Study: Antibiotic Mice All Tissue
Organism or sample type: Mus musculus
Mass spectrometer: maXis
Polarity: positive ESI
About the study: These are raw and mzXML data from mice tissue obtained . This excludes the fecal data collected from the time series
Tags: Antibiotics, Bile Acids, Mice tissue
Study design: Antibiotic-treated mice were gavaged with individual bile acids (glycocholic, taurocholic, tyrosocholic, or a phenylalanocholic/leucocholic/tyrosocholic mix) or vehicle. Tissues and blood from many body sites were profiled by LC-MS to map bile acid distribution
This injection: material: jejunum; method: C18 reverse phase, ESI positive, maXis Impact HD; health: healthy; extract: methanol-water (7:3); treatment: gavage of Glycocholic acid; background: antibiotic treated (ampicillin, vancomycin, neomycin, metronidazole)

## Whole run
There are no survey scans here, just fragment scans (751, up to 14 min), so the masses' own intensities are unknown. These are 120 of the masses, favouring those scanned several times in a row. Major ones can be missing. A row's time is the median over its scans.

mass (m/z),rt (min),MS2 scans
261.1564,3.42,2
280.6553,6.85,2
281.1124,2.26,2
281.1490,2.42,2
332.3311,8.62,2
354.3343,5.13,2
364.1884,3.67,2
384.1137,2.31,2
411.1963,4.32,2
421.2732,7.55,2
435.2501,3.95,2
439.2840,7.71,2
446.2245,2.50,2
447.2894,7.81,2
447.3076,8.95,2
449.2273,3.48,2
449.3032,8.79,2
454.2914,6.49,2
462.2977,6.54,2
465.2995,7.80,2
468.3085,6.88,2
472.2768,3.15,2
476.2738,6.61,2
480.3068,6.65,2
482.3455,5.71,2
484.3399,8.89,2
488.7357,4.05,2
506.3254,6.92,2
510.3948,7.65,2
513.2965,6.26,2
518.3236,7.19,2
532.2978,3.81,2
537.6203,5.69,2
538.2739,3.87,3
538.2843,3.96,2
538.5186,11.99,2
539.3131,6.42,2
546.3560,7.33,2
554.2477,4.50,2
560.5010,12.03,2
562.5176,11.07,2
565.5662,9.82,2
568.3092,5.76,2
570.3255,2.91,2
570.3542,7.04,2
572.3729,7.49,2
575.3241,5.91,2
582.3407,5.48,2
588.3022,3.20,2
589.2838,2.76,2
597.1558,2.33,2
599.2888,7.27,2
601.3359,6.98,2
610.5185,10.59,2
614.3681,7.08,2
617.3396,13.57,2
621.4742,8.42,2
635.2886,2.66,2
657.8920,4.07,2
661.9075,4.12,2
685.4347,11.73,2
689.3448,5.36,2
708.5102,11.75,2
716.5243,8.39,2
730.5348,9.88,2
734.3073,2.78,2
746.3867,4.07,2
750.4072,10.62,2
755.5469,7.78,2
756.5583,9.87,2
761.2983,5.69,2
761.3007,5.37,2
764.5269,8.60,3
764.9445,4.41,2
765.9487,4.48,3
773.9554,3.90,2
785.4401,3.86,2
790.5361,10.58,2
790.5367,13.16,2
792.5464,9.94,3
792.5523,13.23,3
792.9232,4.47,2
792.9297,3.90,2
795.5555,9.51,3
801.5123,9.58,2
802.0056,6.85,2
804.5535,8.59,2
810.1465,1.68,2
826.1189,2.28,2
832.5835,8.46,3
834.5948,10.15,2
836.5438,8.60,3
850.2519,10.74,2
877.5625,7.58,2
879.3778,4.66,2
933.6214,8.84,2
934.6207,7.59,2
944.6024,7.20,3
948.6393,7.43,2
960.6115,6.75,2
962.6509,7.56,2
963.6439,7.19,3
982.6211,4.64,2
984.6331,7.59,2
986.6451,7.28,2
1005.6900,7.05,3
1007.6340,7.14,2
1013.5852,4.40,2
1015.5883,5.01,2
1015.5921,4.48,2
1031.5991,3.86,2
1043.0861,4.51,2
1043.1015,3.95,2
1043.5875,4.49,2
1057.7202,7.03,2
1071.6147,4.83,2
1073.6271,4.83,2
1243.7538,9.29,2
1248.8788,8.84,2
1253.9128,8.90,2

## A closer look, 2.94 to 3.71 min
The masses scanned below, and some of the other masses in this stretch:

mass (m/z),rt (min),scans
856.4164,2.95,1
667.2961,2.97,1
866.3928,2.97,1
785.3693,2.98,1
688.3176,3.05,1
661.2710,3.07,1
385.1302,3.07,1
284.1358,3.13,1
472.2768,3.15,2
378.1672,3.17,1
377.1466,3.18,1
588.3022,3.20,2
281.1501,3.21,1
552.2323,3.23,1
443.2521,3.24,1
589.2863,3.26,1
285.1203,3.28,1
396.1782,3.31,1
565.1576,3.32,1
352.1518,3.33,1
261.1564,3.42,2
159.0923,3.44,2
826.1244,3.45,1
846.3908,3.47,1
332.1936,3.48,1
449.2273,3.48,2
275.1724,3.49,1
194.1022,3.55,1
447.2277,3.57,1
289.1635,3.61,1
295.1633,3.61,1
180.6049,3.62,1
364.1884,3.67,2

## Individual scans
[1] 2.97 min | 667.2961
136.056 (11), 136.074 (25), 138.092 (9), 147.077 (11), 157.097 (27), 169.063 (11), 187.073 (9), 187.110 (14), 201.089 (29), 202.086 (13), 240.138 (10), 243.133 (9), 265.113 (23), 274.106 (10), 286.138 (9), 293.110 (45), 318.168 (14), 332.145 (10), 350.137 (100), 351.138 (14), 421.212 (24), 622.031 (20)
Likely formula C29H42N6O12 ([M+H]+, ion C29H43N6O12+). This scan alone may not settle the call. (p = 0.83).
Candidates for C29H42N6O12 [M+H]+, with the chance of each: CC(NC(=O)C(CCC(=O)O)NC(=O)C(NC(=O)CNC(=O)C(CCC(=O)O)NC(=O)C(N)Cc1ccc(O)cc1)C(C)C)C(=O)O (in silico): 15%; not listed: 85%
Fragment ions: 138.092 C8H12NO+; 147.077 C5H11N2O3+; 157.097 C7H13N2O2+; 202.086 C12H12NO2+; 240.138 C16H18NO+; 265.113 C8H17N4O6+

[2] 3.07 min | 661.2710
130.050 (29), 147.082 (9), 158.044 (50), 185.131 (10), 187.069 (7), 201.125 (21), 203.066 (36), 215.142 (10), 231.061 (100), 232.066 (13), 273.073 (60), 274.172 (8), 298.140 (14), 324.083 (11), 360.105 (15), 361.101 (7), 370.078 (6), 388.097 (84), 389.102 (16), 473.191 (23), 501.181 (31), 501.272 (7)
Tentative composition C26H41N6O14+. (p = 0.58).
Fragment ions: 130.050 C5H8NO3+; 147.082 C10H11O+; 185.131 C14H17+; 215.142 C15H19O+; 298.140 C13H20N3O5+; 370.078 C15H16NO10+

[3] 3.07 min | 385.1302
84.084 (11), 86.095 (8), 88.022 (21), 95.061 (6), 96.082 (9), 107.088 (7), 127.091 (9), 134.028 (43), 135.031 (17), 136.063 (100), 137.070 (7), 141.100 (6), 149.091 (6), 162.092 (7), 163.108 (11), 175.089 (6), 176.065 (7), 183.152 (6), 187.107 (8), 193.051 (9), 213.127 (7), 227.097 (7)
[M+H]+ of C14H20N6O5S; best candidate, uncertain: S-adenosylhomocysteine, Nc1ncnc2c1ncn2C1OC(CSCCC(N)C(=O)O)C(O)C1O. (p = 0.58). Class: 5'-deoxyribonucleosides.
Candidates for C14H20N6O5S [M+H]+, with the chance of each: S-adenosylhomocysteine, Nc1ncnc2c1ncn2C1OC(CSCCC(N)C(=O)O)C(O)C1O: 58%; not listed: 42%
Fragment ions: 86.095 C5H12N+; 88.022 C3H6NS+; 95.061 C5H7N2+; 96.082 C6H10N+; 134.028 C4H8NO2S+; 137.070 C7H9N2O+; 149.091 C5H13N2O3+; 162.092 C10H12NO+; 163.108 C6H15N2O3+; 175.089 C7H15N2OS+; 187.107 C8H15N2O3+; 227.097 C9H15N4OS+

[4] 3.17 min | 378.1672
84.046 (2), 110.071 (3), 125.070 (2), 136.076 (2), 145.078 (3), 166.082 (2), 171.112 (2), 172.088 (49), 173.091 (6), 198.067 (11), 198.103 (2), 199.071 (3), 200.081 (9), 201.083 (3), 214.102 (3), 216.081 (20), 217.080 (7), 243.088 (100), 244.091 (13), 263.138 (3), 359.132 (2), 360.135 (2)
Ranked ion formulas (unconfirmed): C18H24N3O6+, score 0.10.

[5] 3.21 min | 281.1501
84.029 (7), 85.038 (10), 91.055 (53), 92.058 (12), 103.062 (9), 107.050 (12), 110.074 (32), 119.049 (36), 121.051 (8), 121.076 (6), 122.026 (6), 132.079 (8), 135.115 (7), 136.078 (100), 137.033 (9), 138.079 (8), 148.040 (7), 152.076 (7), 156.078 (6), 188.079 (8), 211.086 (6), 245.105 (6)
Likely formula C14H20N2O4 ([M+H]+, ion C14H21N2O4+). (p = 0.88). Class: Carboxylic acids and derivatives.
Fragment ions: 85.038 C3H5N2O+; 91.055 C7H7+; 107.050 C7H7O+; 119.049 C8H7O+; 121.076 C7H9N2+; 132.079 C9H10N+; 135.115 C10H15+; 137.033 C6H5N2O2+; 148.040 C8H6NO2+; 211.086 C13H11N2O+

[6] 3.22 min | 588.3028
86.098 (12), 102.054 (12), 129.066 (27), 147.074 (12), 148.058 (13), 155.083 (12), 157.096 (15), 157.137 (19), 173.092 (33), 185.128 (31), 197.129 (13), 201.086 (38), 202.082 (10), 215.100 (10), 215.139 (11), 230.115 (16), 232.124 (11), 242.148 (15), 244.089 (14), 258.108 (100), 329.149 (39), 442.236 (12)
Small ions: 102.054 C4H8NO2+, 86.098 C5H12N+.

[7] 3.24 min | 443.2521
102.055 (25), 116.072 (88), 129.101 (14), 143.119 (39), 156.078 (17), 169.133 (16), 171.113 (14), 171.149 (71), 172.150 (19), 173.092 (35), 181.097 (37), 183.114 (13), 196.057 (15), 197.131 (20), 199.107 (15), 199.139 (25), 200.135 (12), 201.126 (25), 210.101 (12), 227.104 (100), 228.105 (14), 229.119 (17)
Likely formula C20H34N4O7 ([M+H]+, ion C20H35N4O7+). This scan alone may not settle the call. (p = 0.77).
Candidates for C20H34N4O7 [M+H]+, with the chance of each: CC(C)C(N)C(=O)NC(C(=O)NC(CCC(=O)O)C(=O)N1CCCC1C(=O)O)C(C)C (in silico): 10%; CCC(C)C(NC(=O)C(C)(C)N)C(=O)NC(CCC(=O)O)C(=O)N1CCCC1C(=O)O (in silico): 3%; not listed: 87%
Fragment ions: 102.055 C4H8NO2+; 116.072 C5H10NO2+; 129.101 C6H13N2O+; 143.119 C7H15N2O+; 169.133 C9H17N2O+; 171.113 C8H15N2O2+; 171.149 C9H19N2O+; 173.092 C7H13N2O3+; 181.097 C9H13N2O2+; 183.114 C9H15N2O2+; 196.057 C4H10N3O6+; 197.131 C15H17+; 199.107 C9H15N2O3+; 201.126 C14H17O+; 210.101 C13H12N3+; 227.104 C10H15N2O4+; 229.119 C10H17N2O4+

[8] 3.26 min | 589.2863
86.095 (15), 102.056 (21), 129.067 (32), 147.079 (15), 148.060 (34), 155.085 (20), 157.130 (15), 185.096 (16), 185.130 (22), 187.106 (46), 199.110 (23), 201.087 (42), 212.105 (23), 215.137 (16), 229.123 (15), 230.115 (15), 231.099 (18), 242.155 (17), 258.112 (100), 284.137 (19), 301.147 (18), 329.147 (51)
Small ions: 102.056 C4H8NO2+, 86.095 C5H12N+.

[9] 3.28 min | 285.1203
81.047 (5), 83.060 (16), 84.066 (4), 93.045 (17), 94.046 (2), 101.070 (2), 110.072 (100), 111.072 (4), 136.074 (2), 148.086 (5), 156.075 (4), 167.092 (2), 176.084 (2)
Likely formula C11H16N4O5 ([M+H]+, ion C11H17N4O5+). (p = 0.95). Class: Carboxylic acids and derivatives.
Candidates for C11H16N4O5 [M+H]+, with the chance of each: Glutamylhistidine, NC(CCC(=O)O)C(=O)NC(Cc1c[nH]cn1)C(=O)O: 22%; not listed: 78%
Fragment ions: 81.047 C4H5N2+; 83.060 C4H7N2+; 93.045 C5H5N2+; 110.072 C5H8N3+; 148.086 C8H10N3+; 156.075 C6H10N3O2+

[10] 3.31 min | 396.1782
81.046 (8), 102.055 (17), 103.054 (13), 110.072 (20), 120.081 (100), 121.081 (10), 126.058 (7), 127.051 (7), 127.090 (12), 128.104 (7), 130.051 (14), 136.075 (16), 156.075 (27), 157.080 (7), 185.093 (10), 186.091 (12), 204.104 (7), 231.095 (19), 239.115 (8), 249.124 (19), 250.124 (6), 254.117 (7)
Small ions: 102.055 C4H8NO2+, 81.046 C4H5N2+. Ranked ion formulas (unconfirmed): C15H30N3O7S+, score 0.08.

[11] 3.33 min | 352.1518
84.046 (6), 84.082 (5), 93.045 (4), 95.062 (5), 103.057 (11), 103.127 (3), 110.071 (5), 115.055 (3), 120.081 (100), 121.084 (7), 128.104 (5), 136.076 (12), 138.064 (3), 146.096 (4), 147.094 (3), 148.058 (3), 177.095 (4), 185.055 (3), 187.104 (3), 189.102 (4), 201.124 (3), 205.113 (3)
Small ions: 95.062 C5H7N2+, 84.046 C4H6NO+.

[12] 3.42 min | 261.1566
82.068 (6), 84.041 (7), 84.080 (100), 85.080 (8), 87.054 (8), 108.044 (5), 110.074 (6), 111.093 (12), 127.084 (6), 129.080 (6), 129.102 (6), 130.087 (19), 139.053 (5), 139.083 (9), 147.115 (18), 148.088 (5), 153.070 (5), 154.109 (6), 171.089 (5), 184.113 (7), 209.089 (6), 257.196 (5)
Formula only (level 4): ion C10H21N4O4+; adduct uncertain.
Fragment ions: 84.080 C5H10N+; 87.054 C3H7N2O+; 108.044 C6H6NO+; 111.093 C6H11N2+; 129.102 C6H13N2O+; 130.087 C6H12NO2+; 148.088 C8H10N3+

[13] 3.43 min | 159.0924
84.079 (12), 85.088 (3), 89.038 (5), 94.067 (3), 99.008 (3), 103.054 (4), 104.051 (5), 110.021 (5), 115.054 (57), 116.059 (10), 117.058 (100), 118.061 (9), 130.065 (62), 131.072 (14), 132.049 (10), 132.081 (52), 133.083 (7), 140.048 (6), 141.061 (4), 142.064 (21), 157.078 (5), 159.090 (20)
Likely formula C10H10N2 ([M+H]+, ion C10H11N2+). (p = 0.92). Class: Indoles and derivatives.
Candidates for C10H10N2 [M+H]+, with the chance of each: 1,2,3,4-tetrahydropyrrolo[2,3-b]indole, c1ccc2c3c([nH]c2c1)NCC3: 22%; 3-(aziridin-2-yl)-1H-indole, c1ccc2c(C3CN3)c[nH]c2c1: 10%; 2-(1H-indol-3-yl)ethanimine, N=CCc1c[nH]c2ccccc12: 6%; not listed: 62%
Fragment ions: 89.038 C7H5+ loss of C3H6N2; 104.051 C7H6N+ loss of C3H5N; 115.054 C9H7+ loss of CH4N2; 130.065 C9H8N+ loss of CH3N; 132.081 C9H10N+ loss of HCN; 142.064 C10H8N+ loss of NH3; 159.090 precursor

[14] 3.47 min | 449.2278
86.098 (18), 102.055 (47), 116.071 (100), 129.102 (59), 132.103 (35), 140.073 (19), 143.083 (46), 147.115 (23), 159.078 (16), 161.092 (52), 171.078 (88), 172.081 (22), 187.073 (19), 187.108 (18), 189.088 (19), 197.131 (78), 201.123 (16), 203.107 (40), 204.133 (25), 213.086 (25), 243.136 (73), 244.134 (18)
Small ions: 116.071 C5H10NO2+, 102.055 C4H8NO2+, 86.098 C5H12N+. Ranked ion formulas (unconfirmed): C23H33N2O7+, score 0.17.

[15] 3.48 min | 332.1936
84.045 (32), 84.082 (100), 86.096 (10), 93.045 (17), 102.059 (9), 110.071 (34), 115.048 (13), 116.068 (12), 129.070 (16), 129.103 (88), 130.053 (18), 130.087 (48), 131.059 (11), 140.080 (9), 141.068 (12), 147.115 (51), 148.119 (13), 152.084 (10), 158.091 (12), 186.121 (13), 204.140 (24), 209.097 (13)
Small ions: 115.048 C4H7N2O2+, 86.096 C5H12N+, 84.082 C5H10N+, 84.045 C4H6NO+. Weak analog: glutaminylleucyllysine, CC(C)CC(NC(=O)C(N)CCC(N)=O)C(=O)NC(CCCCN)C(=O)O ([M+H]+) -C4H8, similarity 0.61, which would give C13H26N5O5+.

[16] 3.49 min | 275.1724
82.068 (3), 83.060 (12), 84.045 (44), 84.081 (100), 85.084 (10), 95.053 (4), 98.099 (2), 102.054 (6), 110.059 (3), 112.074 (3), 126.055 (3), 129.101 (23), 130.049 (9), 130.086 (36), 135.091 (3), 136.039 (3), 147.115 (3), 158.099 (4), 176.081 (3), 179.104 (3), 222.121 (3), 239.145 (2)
Small ions: 102.054 C4H8NO2+, 84.081 C5H10N+, 84.045 C4H6NO+. Ranked ion formulas (unconfirmed): C16H23N2O2+, score 0.11.

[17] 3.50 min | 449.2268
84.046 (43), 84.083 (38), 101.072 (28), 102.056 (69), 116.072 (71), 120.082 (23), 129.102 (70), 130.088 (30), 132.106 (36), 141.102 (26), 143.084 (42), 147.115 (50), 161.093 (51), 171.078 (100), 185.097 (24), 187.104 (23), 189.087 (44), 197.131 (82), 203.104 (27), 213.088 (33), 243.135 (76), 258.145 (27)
Tentative composition C18H33N4O9+. (p = 0.51).
Fragment ions: 84.046 C4H6NO+; 84.083 C5H10N+; 101.072 C4H9N2O+; 102.056 C4H8NO2+; 116.072 C5H10NO2+; 120.082 C8H10N+; 129.102 C6H13N2O+; 141.102 C7H13N2O+; 143.084 C11H11+; 147.115 C6H15N2O2+; 161.093 C6H13N2O3+; 171.078 C7H11N2O3+; 185.097 C13H13O+; 189.087 C7H13N2O4+; 203.104 C8H15N2O4+; 258.145 C11H20N3O4+

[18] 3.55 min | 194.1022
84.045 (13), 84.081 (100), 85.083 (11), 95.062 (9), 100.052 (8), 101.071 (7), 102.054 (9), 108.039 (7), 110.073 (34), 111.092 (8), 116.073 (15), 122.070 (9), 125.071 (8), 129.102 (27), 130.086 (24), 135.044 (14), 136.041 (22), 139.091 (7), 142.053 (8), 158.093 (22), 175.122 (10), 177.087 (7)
Losses from the precursor: CH2O2 + H2O to 130.086. Small ions: 102.054 C4H8NO2+, 101.071 C4H9N2O+, 84.081 C5H10N+.

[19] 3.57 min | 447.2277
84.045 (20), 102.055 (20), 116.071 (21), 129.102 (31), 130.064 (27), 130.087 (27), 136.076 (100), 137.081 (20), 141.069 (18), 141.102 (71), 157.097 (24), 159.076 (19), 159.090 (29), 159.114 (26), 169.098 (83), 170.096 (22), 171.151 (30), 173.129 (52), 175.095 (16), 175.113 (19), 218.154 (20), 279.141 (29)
Small ions: 116.071 C5H10NO2+, 102.055 C4H8NO2+, 84.045 C4H6NO+. Ranked ion formulas (unconfirmed): C27H31N2O4+, score 0.10.

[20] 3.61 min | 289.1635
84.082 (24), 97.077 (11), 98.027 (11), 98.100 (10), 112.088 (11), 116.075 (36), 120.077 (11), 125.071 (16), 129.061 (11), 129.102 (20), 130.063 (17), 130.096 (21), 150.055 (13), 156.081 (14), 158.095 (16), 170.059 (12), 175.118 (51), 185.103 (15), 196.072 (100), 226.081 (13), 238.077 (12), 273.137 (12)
Small ions: 130.096 C5H12N3O+, 97.077 C5H9N2+, 84.082 C5H10N+.

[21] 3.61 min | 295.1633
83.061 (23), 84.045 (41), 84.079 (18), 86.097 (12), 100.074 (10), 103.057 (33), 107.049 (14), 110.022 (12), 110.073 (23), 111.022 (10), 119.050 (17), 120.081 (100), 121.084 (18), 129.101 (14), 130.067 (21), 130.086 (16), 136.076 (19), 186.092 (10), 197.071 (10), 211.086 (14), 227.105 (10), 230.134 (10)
Tentative composition C15H23N2O4+. (p = 0.59).
Fragment ions: 83.061 C4H7N2+; 84.045 C4H6NO+; 84.079 C5H10N+; 86.097 C5H12N+; 107.049 C7H7O+; 110.022 C5H4NO2+; 119.050 C8H7O+; 120.081 C8H10N+; 129.101 C6H13N2O+; 130.067 C9H8N+; 130.086 C6H12NO2+; 136.076 C8H10NO+; 186.092 C12H12NO+; 197.071 C12H9N2O+; 211.086 C13H11N2O+

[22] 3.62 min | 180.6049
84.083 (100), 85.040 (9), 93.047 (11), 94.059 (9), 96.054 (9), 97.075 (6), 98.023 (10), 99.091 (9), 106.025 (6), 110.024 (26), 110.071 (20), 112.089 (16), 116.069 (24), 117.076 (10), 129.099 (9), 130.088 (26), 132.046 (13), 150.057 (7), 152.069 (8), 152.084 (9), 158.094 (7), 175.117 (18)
Unassigned.

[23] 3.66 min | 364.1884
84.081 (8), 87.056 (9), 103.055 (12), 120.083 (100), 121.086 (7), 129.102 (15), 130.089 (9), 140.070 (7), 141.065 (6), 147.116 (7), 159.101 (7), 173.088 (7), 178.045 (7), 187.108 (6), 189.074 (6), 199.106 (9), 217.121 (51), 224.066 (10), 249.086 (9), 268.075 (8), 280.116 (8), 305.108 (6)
Small ions: 87.056 C3H7N2O+, 84.081 C5H10N+.

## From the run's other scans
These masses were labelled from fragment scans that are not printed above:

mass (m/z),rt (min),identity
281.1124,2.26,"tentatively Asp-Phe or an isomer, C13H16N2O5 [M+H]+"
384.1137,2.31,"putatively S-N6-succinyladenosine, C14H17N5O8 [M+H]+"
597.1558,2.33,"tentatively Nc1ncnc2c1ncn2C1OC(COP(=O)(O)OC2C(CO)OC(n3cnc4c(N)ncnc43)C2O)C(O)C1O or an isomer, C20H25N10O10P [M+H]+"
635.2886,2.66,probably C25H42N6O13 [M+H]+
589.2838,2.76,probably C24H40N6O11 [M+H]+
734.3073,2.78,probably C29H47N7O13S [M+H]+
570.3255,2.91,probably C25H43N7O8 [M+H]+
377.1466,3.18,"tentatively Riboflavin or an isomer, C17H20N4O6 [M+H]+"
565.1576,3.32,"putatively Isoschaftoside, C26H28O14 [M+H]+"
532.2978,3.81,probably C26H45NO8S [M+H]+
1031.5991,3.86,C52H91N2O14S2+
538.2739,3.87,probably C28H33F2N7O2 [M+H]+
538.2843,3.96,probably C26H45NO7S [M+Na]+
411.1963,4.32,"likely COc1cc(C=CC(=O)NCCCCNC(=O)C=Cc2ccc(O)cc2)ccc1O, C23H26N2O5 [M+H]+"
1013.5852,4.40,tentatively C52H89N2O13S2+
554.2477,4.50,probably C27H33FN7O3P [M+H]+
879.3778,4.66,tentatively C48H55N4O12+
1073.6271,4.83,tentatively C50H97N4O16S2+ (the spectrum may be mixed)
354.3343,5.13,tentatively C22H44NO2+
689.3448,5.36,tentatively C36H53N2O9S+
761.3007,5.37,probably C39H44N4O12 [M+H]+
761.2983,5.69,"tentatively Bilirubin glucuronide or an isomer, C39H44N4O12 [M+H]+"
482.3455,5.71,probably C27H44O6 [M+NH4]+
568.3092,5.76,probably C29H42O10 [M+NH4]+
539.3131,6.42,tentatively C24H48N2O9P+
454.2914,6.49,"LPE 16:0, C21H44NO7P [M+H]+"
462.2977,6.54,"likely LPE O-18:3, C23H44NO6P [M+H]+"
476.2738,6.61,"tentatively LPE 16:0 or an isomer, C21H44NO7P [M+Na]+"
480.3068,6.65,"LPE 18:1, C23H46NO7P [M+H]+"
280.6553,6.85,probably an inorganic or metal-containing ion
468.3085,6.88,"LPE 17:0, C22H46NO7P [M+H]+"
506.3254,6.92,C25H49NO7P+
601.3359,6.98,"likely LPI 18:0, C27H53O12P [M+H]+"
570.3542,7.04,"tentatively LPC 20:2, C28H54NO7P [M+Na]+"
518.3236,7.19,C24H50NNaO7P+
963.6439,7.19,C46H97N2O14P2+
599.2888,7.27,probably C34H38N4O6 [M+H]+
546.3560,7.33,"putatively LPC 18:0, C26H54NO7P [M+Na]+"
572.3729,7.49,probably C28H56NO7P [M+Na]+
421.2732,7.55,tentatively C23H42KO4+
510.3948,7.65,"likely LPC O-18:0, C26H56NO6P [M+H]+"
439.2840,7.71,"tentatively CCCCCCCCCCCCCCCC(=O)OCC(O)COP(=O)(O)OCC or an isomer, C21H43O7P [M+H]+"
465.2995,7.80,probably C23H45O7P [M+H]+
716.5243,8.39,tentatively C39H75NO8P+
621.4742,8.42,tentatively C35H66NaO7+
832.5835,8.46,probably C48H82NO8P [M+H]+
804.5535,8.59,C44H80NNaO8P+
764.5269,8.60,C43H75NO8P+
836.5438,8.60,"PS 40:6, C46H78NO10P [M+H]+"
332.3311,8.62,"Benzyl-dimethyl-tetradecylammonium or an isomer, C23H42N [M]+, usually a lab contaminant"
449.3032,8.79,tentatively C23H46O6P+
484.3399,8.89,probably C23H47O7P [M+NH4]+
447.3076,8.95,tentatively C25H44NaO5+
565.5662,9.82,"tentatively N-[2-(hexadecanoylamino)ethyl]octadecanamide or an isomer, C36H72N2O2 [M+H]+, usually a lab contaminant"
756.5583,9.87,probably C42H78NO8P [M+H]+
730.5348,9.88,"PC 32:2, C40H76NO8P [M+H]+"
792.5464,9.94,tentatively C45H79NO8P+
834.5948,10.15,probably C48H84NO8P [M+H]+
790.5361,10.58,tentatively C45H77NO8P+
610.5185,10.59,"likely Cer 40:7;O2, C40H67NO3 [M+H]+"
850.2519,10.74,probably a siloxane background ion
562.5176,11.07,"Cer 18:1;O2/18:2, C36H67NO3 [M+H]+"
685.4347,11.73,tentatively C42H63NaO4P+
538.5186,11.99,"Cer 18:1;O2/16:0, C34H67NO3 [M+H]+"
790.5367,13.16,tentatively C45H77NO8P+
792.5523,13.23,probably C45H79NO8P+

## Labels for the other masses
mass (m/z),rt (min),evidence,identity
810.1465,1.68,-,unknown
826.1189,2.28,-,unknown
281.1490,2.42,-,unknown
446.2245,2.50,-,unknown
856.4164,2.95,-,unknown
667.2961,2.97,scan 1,probably C29H42N6O12 [M+H]+
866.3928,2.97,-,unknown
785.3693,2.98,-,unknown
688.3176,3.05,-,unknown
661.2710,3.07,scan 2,tentatively C26H41N6O14+
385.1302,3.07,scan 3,"tentatively S-adenosylhomocysteine, C14H20N6O5S [M+H]+"
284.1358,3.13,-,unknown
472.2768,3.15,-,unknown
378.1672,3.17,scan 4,unknown
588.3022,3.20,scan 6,unknown
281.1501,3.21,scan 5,probably C14H20N2O4 [M+H]+
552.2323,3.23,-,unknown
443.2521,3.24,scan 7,probably C20H34N4O7 [M+H]+
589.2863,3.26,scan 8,unknown
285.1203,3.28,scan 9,probably C11H16N4O5 [M+H]+
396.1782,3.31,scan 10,unknown
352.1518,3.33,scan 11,unknown
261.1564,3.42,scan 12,C10H21N4O4+
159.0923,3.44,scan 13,probably C10H10N2 [M+H]+
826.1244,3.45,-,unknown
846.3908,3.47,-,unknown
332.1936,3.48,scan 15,unknown
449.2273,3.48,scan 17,tentatively C18H33N4O9+
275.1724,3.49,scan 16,unknown
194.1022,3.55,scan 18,unknown
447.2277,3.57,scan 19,unknown
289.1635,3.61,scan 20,unknown
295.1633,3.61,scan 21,tentatively C15H23N2O4+
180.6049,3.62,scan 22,unknown
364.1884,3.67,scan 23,unknown
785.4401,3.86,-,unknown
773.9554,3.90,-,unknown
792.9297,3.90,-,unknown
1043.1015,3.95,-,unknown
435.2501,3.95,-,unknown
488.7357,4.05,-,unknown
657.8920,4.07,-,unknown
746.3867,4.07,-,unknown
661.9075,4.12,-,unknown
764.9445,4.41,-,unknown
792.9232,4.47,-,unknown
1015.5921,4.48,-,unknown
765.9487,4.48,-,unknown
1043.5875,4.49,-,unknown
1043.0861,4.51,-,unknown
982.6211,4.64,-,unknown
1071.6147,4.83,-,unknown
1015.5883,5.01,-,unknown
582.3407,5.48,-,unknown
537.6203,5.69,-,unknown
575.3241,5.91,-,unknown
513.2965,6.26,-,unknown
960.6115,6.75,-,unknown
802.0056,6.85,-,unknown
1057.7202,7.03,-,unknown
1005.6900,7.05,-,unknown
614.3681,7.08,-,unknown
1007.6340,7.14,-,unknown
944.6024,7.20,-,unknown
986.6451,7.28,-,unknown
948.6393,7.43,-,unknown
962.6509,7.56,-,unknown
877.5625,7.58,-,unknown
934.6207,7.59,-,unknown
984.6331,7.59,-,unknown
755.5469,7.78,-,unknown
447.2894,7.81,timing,probably [M+H-H2O]+ of the molecule that gives 465.2995 (C23H45O7P)
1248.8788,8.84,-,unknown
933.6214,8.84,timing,probably [2M+H]+ of the molecule that gives 484.3399 (C23H47O7P)
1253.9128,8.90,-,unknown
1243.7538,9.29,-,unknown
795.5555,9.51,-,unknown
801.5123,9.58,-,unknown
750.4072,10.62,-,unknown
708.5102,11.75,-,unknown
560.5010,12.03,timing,probably [M+Na]+ of the molecule that gives 538.5186 (Cer 18:1;O2/16:0)
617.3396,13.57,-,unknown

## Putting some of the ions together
- At 7.80 min, 2 masses probably come from one molecule, C23H45O7P: 465.2995 [M+H]+ and 447.2894 [M+H-H2O]+.
- At 8.89 min, 2 masses probably come from one molecule, C23H47O7P: 484.3399 [M+NH4]+ and 933.6214 [2M+H]+.
- At 11.99 min, 2 masses probably come from one molecule, Cer 18:1;O2/16:0 (C34H67NO3): 538.5186 [M+H]+ and 560.5010 [M+Na]+.